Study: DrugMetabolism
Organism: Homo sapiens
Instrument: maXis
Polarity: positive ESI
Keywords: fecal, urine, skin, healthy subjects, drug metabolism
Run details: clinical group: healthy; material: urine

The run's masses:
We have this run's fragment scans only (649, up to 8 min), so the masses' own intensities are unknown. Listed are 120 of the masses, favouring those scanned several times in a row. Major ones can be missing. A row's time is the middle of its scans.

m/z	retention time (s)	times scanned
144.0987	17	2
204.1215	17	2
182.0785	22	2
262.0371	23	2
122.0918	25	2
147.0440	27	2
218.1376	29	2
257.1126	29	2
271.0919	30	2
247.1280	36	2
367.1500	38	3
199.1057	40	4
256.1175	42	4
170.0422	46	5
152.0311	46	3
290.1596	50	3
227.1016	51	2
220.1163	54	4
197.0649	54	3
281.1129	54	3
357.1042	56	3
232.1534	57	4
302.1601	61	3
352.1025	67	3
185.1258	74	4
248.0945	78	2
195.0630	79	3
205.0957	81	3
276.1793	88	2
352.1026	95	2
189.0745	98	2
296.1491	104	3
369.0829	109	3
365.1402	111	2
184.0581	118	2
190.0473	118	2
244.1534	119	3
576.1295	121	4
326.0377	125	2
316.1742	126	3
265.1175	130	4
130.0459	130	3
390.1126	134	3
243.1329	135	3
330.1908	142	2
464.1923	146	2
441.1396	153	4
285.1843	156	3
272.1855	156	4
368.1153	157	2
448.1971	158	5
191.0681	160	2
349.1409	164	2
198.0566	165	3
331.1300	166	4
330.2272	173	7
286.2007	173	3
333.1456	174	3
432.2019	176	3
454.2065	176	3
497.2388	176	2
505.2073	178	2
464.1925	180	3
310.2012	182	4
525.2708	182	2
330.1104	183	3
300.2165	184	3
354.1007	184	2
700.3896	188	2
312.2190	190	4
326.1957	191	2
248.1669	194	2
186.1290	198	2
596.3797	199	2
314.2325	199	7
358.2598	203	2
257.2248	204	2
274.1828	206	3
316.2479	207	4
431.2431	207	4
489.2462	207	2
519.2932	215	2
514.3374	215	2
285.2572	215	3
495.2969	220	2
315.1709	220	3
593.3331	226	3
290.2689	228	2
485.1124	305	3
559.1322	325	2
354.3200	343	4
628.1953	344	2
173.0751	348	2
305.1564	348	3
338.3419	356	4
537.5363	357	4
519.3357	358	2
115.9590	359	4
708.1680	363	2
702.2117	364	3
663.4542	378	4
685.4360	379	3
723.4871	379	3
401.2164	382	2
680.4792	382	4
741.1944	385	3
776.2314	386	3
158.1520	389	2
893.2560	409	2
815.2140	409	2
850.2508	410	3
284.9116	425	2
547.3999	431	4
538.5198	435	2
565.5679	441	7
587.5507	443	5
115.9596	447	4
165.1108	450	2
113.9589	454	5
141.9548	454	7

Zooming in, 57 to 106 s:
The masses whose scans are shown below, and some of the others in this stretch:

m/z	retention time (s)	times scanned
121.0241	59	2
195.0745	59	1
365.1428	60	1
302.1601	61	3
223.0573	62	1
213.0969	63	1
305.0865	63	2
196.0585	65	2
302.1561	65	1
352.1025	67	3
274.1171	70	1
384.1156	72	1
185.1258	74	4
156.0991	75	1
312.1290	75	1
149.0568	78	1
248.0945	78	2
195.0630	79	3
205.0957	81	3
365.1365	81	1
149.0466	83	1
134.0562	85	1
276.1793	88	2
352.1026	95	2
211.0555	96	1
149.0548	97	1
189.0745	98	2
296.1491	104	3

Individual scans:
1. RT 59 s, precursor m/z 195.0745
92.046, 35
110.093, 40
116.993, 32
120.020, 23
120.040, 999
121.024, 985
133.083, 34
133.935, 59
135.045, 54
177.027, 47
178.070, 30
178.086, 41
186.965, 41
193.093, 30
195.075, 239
Composition C9H11N2O3+; not identified further. A better scan would help confirm this. Some main peaks are unassigned, so the spectrum may be mixed.

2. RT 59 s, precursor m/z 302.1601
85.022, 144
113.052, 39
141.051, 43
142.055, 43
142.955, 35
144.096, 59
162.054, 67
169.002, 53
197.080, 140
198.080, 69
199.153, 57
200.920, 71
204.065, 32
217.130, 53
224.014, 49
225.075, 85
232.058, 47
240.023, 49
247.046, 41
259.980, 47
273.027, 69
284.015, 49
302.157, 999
Best ion formula, uncertain: C14H24NO6+. A better scan would help confirm this.

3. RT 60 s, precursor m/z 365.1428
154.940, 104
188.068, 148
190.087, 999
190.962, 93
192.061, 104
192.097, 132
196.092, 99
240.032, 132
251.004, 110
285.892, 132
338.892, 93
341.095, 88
Ranked ion formulas (unconfirmed): C20H21N4OS+ 0.12.

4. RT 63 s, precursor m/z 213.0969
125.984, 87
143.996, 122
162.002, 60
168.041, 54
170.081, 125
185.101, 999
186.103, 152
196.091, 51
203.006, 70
Tentatively CN(C=O)c1c(N)n(C)c(=O)n(C)c1=O (C8H12N4O3, [M+H]+). Confidence 0.57. Likely class: Diazines. A better scan would help confirm this.
Structure candidates for C8H12N4O3 [M+H]+, most likely first:
- CN(C=O)c1c(N)n(C)c(=O)n(C)c1=O (0.57)
- something else (0.43)
Assigned peaks:
- 168.041: C6H6N3O3+ (loss of C2H7N)
- 185.101: C7H13N4O2+ (loss of CO)

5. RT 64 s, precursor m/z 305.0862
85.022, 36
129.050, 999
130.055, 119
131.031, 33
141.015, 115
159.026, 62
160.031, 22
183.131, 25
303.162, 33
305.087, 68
Composition C12H17O9+; not identified further. A better scan would help confirm this. Some main peaks are unassigned, so the spectrum may be mixed.

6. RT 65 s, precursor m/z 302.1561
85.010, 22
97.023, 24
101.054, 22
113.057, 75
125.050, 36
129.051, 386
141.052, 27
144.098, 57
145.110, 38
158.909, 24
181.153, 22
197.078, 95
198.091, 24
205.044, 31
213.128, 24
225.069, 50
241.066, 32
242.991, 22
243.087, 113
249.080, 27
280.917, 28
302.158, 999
Best ion formula, uncertain: C14H24NO6+. A better scan would help confirm this.

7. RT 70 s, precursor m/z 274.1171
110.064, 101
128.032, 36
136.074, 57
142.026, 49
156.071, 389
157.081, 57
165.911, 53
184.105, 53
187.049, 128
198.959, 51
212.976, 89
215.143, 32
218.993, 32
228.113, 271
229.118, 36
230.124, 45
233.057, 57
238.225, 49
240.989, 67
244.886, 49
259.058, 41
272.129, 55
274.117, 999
Composition C14H16N3O3+; not identified further. A better scan would help confirm this.

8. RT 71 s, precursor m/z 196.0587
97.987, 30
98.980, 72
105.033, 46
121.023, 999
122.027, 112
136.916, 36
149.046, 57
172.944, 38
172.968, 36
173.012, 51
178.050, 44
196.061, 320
Composition C9H10NO4+; not identified further. A better scan would help confirm this. Some main peaks are unassigned, so the spectrum may be mixed.

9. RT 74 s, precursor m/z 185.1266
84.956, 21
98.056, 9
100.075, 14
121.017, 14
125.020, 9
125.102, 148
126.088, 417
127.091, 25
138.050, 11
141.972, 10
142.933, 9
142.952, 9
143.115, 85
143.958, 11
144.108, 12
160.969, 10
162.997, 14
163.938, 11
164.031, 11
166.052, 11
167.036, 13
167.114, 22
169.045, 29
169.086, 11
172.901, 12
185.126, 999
Composition C9H17N2O2+; not identified further. A better scan would help confirm this.

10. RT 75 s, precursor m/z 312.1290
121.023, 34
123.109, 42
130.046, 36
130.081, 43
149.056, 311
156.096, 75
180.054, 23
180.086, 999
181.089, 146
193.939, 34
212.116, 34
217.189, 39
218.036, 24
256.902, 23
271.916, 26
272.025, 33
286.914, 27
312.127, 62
[M+H]+ of C12H17N5O5; a weak lead is N2,N2-Dimethylguanosine, CN(C)c1nc2c(ncn2C2OC(CO)C(O)C2O)c(=O)[nH]1 or something close to it. Confidence 0.54.
Structure candidates for C12H17N5O5 [M+H]+, most likely first:
- N2,N2-Dimethylguanosine, CN(C)c1nc2c(ncn2C2OC(CO)C(O)C2O)c(=O)[nH]1 (0.47)
- something else (0.53)
Assigned peaks:
- 149.056: C4H9N2O4+
- 312.127: C12H18N5O5+ precursor

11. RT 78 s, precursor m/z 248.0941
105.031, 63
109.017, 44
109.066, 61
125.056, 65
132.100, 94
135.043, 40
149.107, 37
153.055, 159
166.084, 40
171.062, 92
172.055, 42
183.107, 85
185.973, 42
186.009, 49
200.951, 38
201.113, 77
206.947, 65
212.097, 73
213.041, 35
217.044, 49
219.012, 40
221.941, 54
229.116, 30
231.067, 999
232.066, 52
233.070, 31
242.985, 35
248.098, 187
Best ion formula, uncertain: C10H18NO4S+. A better scan would help confirm this. Confidence 0.83.
Assigned peaks:
- 132.100: C6H14NO2+
- 135.043: C8H7O2+
- 153.055: C8H9O3+
- 166.084: C9H12NO2+
- 231.067: C10H15O4S+ (loss of NH3)

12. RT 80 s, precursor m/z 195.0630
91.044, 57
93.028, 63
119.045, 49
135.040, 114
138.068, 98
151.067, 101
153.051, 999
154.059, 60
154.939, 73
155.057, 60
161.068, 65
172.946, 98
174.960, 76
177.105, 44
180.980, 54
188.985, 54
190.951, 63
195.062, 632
Precursor loses C2H2O to 153.051, C2H4O2 to 135.040.

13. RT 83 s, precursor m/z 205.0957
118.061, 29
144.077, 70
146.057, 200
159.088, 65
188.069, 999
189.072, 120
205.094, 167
Tentatively Tryptophan, NC(Cc1c[nH]c2ccccc12)C(=O)O (C11H12N2O2, [M+H]+). A better scan would help confirm this. Confidence 0.67.
Structure candidates for C11H12N2O2 [M+H]+, most likely first:
- Tryptophan, NC(Cc1c[nH]c2ccccc12)C(=O)O (0.67)
- something else (0.33)
Assigned peaks:
- 188.069: C11H10NO2+ (loss of NH3)
- 205.094: C11H13N2O2+ precursor

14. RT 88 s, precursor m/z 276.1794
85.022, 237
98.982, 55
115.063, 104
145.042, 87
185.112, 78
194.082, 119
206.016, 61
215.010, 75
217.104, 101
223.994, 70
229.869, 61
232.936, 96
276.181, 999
Composition C13H26NO5+; not identified further. A better scan would help confirm this.

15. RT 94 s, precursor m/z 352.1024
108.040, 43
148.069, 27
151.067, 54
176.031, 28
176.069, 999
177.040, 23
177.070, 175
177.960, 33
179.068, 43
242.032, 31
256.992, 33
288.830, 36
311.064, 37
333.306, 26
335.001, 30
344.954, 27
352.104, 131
Best ion formula, uncertain: C16H18NO8+. Confidence 0.60.
Assigned peaks:
- 176.069: C10H10NO2+
- 179.068: C10H11O3+
- 352.104: C16H18NO8+ precursor

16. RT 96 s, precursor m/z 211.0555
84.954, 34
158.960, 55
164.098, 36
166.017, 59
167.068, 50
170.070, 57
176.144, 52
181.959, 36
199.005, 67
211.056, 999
Best ion formula, uncertain: C8H12NaO5+. Another ion of the same compound would help confirm this.

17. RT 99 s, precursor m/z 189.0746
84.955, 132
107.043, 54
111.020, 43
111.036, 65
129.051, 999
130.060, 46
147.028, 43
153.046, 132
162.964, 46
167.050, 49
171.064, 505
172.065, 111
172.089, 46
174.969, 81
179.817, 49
Composition C8H13O5+; not identified further. A better scan would help confirm this. Some main peaks are unassigned, so the spectrum may be mixed.

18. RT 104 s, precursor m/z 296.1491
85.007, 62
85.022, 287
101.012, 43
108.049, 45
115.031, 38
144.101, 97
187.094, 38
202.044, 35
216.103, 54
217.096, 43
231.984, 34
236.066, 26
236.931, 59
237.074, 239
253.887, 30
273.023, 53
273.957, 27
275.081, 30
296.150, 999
Best ion formula, uncertain: C15H22NO5+. A better scan would help confirm this.

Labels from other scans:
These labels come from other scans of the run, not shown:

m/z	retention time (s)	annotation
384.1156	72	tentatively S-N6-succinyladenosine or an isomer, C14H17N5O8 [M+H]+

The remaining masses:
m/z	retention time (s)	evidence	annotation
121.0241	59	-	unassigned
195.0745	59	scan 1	probably C9H11N2O3+ (the spectrum may be mixed)
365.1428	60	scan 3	unassigned
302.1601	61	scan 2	tentatively C14H24NO6+
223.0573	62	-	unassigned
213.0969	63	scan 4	tentatively CN(C=O)c1c(N)n(C)c(=O)n(C)c1=O, C8H12N4O3 [M+H]+
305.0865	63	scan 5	probably C12H17O9+ (the spectrum may be mixed)
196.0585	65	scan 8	probably C9H10NO4+ (the spectrum may be mixed)
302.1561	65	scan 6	tentatively C14H24NO6+
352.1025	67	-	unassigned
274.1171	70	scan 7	probably C14H16N3O3+
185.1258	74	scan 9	probably C9H17N2O2+
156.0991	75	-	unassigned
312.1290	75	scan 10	tentatively N2,N2-Dimethylguanosine or an isomer, C12H17N5O5 [M+H]+
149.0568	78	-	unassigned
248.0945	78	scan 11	tentatively C10H18NO4S+
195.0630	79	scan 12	unassigned
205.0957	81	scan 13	tentatively Tryptophan, C11H12N2O2 [M+H]+
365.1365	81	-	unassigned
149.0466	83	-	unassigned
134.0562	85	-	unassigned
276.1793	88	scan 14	probably C13H26NO5+
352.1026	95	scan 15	tentatively C16H18NO8+
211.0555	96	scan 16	tentatively C8H12NaO5+
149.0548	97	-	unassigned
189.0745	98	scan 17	probably C8H13O5+ (the spectrum may be mixed)
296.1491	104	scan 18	tentatively C15H22NO5+